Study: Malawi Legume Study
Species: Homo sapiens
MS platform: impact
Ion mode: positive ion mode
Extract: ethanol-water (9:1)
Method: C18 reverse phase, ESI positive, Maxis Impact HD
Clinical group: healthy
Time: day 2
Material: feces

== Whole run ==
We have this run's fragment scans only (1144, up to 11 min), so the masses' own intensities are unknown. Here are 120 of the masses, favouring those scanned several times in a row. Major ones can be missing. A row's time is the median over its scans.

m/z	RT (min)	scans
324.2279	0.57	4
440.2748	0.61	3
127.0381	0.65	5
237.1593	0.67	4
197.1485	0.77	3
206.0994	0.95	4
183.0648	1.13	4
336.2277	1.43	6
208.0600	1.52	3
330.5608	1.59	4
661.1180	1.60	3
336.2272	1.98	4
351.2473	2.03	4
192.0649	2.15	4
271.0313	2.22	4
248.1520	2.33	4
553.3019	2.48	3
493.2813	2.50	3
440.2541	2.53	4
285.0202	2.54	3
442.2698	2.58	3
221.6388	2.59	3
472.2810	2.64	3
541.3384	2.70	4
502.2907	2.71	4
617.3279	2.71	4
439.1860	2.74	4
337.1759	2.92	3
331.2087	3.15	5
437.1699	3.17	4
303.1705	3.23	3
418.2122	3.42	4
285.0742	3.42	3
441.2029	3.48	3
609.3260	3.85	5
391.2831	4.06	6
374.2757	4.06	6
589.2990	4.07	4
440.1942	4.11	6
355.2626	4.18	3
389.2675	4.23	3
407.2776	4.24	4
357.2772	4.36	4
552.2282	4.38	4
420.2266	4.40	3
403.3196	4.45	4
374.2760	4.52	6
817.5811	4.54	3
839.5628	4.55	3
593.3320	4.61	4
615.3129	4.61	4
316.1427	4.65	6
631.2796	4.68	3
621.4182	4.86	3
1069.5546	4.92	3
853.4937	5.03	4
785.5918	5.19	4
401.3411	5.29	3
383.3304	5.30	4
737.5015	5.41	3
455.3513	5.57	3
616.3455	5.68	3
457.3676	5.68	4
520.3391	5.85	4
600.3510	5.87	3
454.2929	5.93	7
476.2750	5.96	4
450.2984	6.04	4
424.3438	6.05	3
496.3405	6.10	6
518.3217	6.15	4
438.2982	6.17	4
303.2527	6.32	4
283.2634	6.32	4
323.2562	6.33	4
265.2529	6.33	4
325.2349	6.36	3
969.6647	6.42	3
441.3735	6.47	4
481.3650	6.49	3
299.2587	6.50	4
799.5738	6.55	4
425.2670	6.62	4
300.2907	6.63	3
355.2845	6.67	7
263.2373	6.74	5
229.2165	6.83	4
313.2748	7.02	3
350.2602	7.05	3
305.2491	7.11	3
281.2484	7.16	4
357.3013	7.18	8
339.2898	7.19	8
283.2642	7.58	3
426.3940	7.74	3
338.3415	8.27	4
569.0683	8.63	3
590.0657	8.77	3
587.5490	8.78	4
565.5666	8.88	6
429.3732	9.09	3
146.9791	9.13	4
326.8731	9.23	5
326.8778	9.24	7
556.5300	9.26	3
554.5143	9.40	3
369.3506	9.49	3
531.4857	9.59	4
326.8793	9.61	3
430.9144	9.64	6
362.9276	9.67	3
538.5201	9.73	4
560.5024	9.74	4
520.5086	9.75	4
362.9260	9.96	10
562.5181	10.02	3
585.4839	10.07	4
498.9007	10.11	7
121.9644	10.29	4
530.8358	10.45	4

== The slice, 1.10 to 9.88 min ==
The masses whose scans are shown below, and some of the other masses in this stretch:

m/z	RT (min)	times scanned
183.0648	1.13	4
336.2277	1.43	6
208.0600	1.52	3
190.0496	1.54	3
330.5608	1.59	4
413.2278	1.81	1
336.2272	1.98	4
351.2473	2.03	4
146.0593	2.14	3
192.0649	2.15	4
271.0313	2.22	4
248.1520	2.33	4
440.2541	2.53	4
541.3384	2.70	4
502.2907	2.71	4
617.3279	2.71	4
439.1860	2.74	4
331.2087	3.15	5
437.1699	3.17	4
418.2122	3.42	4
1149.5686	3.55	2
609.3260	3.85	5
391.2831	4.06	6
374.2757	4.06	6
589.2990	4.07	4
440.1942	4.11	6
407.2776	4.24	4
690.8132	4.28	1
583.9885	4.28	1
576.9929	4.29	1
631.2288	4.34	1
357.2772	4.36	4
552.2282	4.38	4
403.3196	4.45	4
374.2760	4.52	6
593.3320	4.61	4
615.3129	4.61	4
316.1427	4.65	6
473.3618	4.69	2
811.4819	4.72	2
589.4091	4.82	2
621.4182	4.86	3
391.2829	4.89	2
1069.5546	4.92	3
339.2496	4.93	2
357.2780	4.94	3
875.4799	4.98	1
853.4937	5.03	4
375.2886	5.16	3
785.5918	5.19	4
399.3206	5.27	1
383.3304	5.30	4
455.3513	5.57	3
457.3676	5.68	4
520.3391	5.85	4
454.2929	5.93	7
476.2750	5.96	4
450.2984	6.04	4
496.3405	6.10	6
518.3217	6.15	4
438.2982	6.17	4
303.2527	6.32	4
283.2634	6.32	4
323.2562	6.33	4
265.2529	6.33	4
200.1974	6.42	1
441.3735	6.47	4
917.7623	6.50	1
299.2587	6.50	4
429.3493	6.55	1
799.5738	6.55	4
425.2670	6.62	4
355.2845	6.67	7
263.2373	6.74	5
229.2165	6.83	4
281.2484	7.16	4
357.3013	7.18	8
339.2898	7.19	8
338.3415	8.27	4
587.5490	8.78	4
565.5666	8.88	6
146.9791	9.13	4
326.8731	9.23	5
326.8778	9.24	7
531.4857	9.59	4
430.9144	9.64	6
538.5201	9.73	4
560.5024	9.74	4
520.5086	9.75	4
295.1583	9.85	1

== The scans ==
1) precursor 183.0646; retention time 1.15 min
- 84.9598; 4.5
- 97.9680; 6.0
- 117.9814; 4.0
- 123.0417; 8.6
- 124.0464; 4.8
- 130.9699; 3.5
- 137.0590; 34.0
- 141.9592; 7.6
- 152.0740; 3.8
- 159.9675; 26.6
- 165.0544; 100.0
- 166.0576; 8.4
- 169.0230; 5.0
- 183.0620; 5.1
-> Composition C9H11O4+; not identified further.
Assigned peaks:
- 137.0590 C8H9O2+
- 165.0544 C9H9O3+
Chance of each structure for C9H10O4 [M+H]+:
- 3,5-Dihydroxyphenylpropionoic acid, O=C(O)CCc1cc(O)cc(O)c1, p=0.38
- Dihydrocaffeic acid, O=C(O)CCc1ccc(O)c(O)c1, p=0.13
- other, p=0.49

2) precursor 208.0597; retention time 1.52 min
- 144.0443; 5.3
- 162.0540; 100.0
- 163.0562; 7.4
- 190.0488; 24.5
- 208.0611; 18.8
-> Composition C10H10NO4+; not identified further.
Assigned peaks:
- 144.0443 C9H6NO+
- 162.0540 C9H8NO2+
- 190.0488 C10H8NO3+
- 208.0611 precursor

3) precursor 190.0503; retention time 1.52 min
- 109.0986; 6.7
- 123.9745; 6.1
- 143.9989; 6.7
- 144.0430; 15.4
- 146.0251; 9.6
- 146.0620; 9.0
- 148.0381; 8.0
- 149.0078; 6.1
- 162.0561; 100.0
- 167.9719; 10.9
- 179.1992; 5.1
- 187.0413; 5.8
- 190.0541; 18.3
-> Likely formula C10H7NO3 ([M+H]+, ion C10H8NO3+).
Assigned peaks:
- 148.0381 C8H6NO2+
- 162.0561 C9H8NO2+

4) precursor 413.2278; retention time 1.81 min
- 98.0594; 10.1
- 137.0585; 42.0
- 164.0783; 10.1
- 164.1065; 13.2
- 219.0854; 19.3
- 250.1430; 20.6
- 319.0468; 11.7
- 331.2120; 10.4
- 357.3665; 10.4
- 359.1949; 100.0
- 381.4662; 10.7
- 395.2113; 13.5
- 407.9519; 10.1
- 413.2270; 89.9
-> Losses from the precursor: 3 H2O to 359.1949. No formula scored well. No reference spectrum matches.

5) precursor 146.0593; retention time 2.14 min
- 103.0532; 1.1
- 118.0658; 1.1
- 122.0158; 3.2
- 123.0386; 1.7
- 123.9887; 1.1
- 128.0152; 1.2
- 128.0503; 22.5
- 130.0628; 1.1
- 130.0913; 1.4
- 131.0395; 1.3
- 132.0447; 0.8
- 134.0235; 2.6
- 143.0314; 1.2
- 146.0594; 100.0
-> Composition C9H8NO+; not identified further. Possibly formed in the source.
Assigned peaks:
- 103.0532 C8H7+
- 118.0658 C8H8N+
- 128.0503 C9H6N+
- 146.0594 precursor

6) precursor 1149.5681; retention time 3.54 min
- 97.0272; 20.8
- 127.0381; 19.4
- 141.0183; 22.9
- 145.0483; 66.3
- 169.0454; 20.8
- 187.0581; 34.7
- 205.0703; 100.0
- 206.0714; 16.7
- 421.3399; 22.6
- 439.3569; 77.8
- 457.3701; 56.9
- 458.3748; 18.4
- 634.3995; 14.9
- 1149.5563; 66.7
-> Composition C55H89O25+; not identified further.
Assigned peaks:
- 97.0272 C5H5O2+
- 127.0381 C6H7O3+
- 141.0183 C6H5O4+
- 145.0483 C6H9O4+
- 205.0703 C8H13O6+
- 439.3569 C30H47O2+
- 457.3701 C30H49O3+
- 1149.5563 precursor

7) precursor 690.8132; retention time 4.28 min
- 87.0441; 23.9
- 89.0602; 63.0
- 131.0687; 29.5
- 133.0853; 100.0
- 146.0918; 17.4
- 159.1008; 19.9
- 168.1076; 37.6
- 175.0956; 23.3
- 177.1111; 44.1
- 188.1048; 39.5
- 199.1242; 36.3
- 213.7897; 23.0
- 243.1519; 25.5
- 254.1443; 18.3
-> Low-mass fragments fit 146.0918 C5H12N3O2+, 89.0602 C4H9O2+, 87.0441 C4H7O2+. No formula scored well. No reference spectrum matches.

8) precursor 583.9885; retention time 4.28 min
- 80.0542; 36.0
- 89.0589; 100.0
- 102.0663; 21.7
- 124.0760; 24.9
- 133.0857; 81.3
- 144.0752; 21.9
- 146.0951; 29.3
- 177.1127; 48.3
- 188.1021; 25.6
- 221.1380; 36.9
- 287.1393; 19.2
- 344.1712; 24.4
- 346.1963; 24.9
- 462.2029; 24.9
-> Low-mass fragments fit 89.0589 C4H9O2+. No formula scored well. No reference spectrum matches.

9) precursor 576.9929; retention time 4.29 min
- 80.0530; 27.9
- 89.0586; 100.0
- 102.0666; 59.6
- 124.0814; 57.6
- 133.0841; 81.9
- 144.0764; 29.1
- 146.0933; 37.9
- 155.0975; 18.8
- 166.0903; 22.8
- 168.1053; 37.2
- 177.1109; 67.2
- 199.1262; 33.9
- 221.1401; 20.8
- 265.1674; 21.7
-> Low-mass fragments fit 89.0586 C4H9O2+. No formula scored well. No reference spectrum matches.

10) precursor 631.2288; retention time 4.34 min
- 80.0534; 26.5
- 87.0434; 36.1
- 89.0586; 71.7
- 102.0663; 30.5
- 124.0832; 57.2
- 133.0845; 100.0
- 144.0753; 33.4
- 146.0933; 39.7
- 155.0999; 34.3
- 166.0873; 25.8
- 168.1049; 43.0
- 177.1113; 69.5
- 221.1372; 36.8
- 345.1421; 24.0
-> Low-mass fragments fit 89.0586 C4H9O2+, 87.0434 C4H7O2+. No formula scored well. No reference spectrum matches.

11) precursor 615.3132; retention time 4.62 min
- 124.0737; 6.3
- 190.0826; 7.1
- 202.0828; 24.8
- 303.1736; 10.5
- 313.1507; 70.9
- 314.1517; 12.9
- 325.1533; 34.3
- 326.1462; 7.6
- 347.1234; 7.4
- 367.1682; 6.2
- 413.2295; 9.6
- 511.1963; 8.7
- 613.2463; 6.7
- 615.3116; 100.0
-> Tentatively Urobilinogen, CCC1=C(C)C(Cc2[nH]c(Cc3[nH]c(CC4NC(=O)C(C)=C4CC)c(C)c3CCC(=O)O)c(CCC(=O)O)c2C)NC1=O (C33H44N4O6, [M+Na]+).
Assigned peaks:
- 124.0737 C5H11NNaO+
- 326.1462 C16H21N3NaO3+
- 615.3116 precursor
Chance of each structure for C33H44N4O6 [M+Na]+:
- Urobilinogen, CCC1=C(C)C(Cc2[nH]c(Cc3[nH]c(CC4NC(=O)C(C)=C4CC)c(C)c3CCC(=O)O)c(CCC(=O)O)c2C)NC1=O, p=0.63
- CCC1=C(C)C(Cc2[nH]c(Cc3[nH]c(CC4NC(=O)C(CC)=C4C)c(C)c3CCC(=O)O)c(CCC(=O)O)c2C)NC1=O, p=0.09
- other, p=0.28

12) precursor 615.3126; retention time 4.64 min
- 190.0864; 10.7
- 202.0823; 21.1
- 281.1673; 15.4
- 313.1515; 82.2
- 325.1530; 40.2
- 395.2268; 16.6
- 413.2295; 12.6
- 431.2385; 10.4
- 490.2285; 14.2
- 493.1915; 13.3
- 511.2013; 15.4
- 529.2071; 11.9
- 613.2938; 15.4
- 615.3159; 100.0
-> Best ion formula, uncertain: C33H44N4NaO6+. This scan alone may not settle the call.
Assigned peaks:
- 190.0864 C11H12NO2+
- 490.2285 C26H33N3NaO5+
- 529.2071 C27H30N4NaO6+
- 615.3159 precursor
Chance of each structure for C33H44N4O6 [M+Na]+:
- Urobilinogen, CCC1=C(C)C(Cc2[nH]c(Cc3[nH]c(CC4NC(=O)C(C)=C4CC)c(C)c3CCC(=O)O)c(CCC(=O)O)c2C)NC1=O, p=0.29
- other, p=0.71

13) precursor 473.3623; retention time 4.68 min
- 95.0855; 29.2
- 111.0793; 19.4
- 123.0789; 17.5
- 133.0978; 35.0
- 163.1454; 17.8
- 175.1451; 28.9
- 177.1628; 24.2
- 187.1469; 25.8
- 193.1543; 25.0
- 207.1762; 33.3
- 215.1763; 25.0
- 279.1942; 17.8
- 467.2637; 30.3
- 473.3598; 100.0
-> Composition C30H49O4+; not identified further.

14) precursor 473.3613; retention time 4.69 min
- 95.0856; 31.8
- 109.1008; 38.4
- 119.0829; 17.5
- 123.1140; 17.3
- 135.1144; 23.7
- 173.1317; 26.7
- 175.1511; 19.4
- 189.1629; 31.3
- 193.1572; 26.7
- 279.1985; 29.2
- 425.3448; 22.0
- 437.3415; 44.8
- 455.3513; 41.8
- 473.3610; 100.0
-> Composition C30H49O4+; not identified further.
Assigned peaks:
- 95.0856 C7H11+
- 109.1008 C8H13+
- 173.1317 C13H17+
- 189.1629 C14H21+
- 425.3448 C29H45O2+
- 437.3415 C30H45O2+
- 455.3513 C30H47O3+
- 473.3610 precursor

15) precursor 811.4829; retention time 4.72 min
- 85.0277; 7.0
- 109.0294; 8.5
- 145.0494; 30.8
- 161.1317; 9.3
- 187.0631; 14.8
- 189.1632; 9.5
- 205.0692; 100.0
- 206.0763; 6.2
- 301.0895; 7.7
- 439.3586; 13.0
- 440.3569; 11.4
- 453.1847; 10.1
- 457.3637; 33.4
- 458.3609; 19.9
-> Likely formula C43H70O14 ([M+H]+, ion C43H71O14+).
Assigned peaks:
- 85.0277 C4H5O2+
- 109.0294 C6H5O2+
- 145.0494 C6H9O4+
- 161.1317 C12H17+
- 189.1632 C14H21+
- 205.0692 C8H13O6+
- 301.0895 C13H17O8+
- 439.3586 C30H47O2+

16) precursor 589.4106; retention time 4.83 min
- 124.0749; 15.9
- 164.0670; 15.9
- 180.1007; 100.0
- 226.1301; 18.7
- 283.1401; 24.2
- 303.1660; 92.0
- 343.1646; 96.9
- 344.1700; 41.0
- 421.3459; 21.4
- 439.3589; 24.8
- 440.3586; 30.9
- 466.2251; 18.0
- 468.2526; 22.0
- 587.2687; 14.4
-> Composition C35H57O7+; not identified further. This scan alone may not settle the call. Much of the strong signal is not assigned to this ion.

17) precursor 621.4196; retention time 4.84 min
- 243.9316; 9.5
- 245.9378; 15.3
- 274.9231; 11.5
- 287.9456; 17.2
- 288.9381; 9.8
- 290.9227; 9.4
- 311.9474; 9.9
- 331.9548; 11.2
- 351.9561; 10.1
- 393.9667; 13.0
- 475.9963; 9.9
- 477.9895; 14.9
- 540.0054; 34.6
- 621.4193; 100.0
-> Composition C30H62NaO11+; not identified further. This ion alone may not settle the call. Much of the strong signal is not assigned to this ion.

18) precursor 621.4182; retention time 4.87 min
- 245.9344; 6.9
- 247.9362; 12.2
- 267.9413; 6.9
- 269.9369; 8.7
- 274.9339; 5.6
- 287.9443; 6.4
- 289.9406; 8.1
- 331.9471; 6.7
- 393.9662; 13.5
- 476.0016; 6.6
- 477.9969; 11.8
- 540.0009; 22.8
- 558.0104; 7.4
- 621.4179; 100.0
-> Best ion formula, uncertain: C30H62NaO11+. This ion alone may not settle the call.

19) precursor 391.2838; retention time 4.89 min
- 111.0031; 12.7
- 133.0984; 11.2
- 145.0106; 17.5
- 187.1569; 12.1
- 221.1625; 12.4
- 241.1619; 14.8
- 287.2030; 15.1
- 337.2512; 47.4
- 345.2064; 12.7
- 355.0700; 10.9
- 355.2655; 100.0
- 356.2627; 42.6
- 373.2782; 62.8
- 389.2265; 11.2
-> Composition C24H39O4+; not identified further.

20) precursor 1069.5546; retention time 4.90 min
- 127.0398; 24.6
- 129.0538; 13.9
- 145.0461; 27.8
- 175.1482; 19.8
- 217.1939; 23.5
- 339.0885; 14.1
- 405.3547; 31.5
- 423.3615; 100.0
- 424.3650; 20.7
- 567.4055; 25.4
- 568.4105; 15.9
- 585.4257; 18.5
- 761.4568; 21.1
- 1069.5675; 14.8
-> Likely Soyasaponin bg, CC1=C(O)C(=O)CC(OC2CC(C)(C)CC3C4=CCC5C6(C)CCC(OC7OC(C(=O)O)C(O)C(O)C7OC7OC(CO)C(O)C(O)C7OC7OC(C)C(O)C(O)C7O)C(C)(CO)C6CCC5(C)C4(C)CCC23C)O1 or a close isomer (C54H84O21, [M+H]+).
Assigned peaks:
- 127.0398 C6H7O3+
- 129.0538 C6H9O3+
- 175.1482 C13H19+
- 217.1939 C16H25+
- 339.0885 C19H15O6+
- 423.3615 C30H47O+
- 761.4568 C35H69O17+
- 1069.5675 precursor

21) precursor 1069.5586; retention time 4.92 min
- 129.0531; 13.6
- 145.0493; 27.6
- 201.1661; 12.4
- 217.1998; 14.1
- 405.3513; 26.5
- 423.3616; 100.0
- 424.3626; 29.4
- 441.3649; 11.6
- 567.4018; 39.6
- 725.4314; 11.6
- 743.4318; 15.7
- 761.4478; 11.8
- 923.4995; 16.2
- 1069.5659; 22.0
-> [M+H]+ of C54H84O21; a weak lead is Soyasaponin bg, CC1=C(O)C(=O)CC(OC2CC(C)(C)CC3C4=CCC5C6(C)CCC(OC7OC(C(=O)O)C(O)C(O)C7OC7OC(CO)C(O)C(O)C7OC7OC(C)C(O)C(O)C7O)C(C)(CO)C6CCC5(C)C4(C)CCC23C)O1 or something close to it.
Assigned peaks:
- 145.0493 C6H9O4+
- 405.3513 C30H45+
- 423.3616 C30H47O+
- 743.4318 C42H63O11+
- 923.4995 C48H75O17+
- 1069.5659 precursor

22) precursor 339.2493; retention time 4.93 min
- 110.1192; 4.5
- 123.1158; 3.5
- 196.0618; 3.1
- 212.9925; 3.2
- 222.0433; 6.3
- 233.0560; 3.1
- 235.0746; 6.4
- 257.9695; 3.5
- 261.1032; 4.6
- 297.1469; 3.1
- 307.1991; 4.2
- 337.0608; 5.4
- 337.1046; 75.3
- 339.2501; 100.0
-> Best ion formula, uncertain: C18H36NaO4+. This scan alone may not settle the call.

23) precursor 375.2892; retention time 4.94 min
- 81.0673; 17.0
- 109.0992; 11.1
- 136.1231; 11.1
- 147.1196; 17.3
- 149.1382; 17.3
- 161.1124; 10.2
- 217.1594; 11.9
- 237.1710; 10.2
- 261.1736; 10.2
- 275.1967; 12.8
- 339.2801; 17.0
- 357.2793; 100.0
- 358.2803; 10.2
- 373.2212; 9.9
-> Composition C24H39O3+; not identified further. Much of the strong signal is not assigned to this ion.

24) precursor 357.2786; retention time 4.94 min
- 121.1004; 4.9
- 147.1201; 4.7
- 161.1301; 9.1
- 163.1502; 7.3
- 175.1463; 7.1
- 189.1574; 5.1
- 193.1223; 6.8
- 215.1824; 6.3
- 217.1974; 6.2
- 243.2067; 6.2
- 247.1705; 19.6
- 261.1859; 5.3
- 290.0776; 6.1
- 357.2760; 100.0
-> Composition C24H37O2+; not identified further.

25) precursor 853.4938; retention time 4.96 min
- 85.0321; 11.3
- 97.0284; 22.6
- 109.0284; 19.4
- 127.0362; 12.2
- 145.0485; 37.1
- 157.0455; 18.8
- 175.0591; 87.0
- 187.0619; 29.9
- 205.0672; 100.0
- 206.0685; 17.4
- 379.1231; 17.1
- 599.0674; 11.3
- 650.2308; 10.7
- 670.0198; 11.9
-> Best ion formula, uncertain: C45H73O15+.

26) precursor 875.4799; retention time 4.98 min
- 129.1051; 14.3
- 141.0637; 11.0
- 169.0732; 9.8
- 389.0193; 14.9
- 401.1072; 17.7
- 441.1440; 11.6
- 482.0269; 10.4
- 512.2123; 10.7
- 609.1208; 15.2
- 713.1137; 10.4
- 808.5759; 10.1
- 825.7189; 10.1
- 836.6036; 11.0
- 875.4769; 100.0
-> Best ion formula, uncertain: C45H72NaO15+. This scan alone may not settle the call.

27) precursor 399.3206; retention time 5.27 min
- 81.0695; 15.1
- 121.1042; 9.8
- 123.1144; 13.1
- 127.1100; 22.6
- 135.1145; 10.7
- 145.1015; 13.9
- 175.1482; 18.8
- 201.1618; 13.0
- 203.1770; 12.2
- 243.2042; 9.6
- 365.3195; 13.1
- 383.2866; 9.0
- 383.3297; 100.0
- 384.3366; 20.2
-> Low-mass fragments fit 145.1015 C11H13+, 81.0695 C6H9+. Ranked ion formulas (unconfirmed): C22H43N2O4+, score 0.14. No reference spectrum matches.

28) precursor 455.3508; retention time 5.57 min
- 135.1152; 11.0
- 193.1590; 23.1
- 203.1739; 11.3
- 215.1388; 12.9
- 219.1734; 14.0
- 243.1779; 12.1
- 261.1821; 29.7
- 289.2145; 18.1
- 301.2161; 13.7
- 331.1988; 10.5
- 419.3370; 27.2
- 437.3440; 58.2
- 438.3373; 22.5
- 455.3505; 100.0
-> Composition C30H47O3+; not identified further.

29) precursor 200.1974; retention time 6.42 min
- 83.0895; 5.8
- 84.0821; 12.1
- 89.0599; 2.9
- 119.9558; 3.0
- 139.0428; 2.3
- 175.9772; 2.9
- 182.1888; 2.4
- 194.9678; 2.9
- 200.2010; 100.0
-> No formula scored well. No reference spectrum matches.

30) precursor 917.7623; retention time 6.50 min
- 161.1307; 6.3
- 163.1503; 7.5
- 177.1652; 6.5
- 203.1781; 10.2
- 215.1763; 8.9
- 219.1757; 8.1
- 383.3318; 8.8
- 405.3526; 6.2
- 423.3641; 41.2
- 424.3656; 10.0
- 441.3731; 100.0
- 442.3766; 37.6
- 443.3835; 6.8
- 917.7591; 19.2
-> Composition C60H101O6+; not identified further.
Assigned peaks:
- 177.1652 C13H21+
- 203.1781 C15H23+
- 219.1757 C15H23O+
- 383.3318 C27H43O+
- 405.3526 C30H45+
- 423.3641 C30H47O+
- 441.3731 C30H49O2+
- 917.7591 precursor

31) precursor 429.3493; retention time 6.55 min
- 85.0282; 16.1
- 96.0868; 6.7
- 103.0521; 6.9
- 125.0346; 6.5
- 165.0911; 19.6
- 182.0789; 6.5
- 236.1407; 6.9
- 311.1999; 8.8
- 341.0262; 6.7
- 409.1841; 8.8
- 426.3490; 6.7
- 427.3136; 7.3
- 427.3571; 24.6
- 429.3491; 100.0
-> Best ion formula, uncertain: C25H46N2NaO2+. This ion alone may not settle the call.

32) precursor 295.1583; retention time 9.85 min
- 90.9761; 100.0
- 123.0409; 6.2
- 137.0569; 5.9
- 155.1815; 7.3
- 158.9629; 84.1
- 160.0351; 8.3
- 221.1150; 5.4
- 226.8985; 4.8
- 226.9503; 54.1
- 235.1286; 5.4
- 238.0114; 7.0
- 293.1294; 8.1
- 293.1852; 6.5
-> Likely inorganic or metal-containing ion.

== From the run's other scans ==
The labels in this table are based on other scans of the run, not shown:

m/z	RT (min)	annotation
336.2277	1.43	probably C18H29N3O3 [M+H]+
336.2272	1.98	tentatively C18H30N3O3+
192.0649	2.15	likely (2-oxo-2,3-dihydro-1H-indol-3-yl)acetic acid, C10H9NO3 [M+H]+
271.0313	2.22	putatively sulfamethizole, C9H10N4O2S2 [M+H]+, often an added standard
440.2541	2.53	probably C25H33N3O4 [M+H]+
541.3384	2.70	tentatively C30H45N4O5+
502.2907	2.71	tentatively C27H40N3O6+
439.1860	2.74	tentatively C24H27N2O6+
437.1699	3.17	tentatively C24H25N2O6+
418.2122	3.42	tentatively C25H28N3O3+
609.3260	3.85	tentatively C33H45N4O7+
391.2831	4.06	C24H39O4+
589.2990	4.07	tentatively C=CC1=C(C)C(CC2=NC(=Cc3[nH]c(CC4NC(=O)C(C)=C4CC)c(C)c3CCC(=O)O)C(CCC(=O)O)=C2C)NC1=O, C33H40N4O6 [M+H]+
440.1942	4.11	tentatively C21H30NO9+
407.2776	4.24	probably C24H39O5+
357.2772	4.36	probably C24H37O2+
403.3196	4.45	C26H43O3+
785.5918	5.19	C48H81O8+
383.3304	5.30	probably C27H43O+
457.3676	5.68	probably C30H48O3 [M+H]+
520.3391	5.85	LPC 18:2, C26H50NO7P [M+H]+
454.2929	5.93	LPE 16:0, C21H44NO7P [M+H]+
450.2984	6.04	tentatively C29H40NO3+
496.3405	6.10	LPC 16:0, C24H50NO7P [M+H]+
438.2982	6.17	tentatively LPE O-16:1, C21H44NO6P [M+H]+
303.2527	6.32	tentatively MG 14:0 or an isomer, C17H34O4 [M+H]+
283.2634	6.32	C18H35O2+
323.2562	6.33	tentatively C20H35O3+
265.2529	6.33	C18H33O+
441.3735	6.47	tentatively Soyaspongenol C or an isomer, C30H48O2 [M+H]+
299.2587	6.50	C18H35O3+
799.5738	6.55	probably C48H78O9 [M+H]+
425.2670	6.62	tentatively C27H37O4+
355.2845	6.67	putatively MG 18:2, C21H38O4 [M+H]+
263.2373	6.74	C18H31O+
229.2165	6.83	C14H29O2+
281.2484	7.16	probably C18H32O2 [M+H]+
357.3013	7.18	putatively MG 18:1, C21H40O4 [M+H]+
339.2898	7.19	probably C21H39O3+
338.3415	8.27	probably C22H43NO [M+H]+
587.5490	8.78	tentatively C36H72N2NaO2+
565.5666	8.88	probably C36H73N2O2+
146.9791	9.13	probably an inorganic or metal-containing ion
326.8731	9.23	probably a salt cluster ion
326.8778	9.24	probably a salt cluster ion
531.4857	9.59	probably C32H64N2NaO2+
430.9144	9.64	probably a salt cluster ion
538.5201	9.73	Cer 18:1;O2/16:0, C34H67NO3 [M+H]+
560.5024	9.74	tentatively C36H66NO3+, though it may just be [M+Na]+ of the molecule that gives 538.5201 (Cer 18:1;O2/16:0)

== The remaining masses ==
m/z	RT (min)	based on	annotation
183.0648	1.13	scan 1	C9H11O4+
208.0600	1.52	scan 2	C10H10NO4+
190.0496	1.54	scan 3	probably C10H7NO3 [M+H]+
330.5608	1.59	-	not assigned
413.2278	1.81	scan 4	not assigned
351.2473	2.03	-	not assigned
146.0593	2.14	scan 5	C9H8NO+
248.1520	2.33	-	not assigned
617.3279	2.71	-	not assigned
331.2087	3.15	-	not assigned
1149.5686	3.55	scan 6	C55H89O25+
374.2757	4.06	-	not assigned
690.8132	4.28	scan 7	not assigned
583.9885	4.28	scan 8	not assigned
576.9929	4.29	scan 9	not assigned
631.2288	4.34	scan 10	not assigned
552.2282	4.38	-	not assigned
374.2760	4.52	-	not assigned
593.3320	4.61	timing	probably [M+H]+ of the molecule that gives 615.3129 (tentatively Urobilinogen)
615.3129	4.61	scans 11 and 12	tentatively Urobilinogen, C33H44N4O6 [M+Na]+
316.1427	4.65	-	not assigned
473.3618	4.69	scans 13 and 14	probably C30H49O4+
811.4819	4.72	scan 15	probably C43H70O14 [M+H]+
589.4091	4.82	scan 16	probably C35H57O7+ (the spectrum may be mixed)
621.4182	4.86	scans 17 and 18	probably C30H62NaO11+ (the spectrum may be mixed)
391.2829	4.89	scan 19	probably C24H39O4+
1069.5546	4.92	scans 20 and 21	likely Soyasaponin bg or an isomer, C54H84O21 [M+H]+
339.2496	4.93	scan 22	tentatively C18H36NaO4+
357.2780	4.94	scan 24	probably C24H37O2+
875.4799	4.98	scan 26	tentatively C45H72NaO15+
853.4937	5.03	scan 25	tentatively C45H73O15+
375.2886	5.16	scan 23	probably C24H39O3+ (the spectrum may be mixed)
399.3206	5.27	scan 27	not assigned
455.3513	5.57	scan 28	probably C30H47O3+
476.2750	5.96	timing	probably [M+Na]+ of the molecule that gives 454.2929 (LPE 16:0)
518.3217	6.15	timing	probably [M+Na]+ of the molecule that gives 496.3405 (LPC 16:0)
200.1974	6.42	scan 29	not assigned
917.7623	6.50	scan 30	C60H101O6+
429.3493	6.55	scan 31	tentatively C25H46N2NaO2+
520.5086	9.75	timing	probably [M+H-H2O]+ of the molecule that gives 538.5201 (Cer 18:1;O2/16:0)
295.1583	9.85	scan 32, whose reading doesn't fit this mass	not assigned

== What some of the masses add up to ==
- At 4.61 min, 2 masses probably come from one molecule, tentatively Urobilinogen (C33H44N4O6): 615.3129 [M+Na]+ and 593.3320 [M+H]+.
- At 5.93 min, 2 masses probably come from one molecule, LPE 16:0 (C21H44NO7P): 454.2929 [M+H]+ and 476.2750 [M+Na]+.
- At 6.10 min, 2 masses probably come from one molecule, LPC 16:0 (C24H50NO7P): 496.3405 [M+H]+ and 518.3217 [M+Na]+.
- At 9.73 min, 2 masses probably come from one molecule, Cer 18:1;O2/16:0 (C34H67NO3): 538.5201 [M+H]+ and 520.5086 [M+H-H2O]+.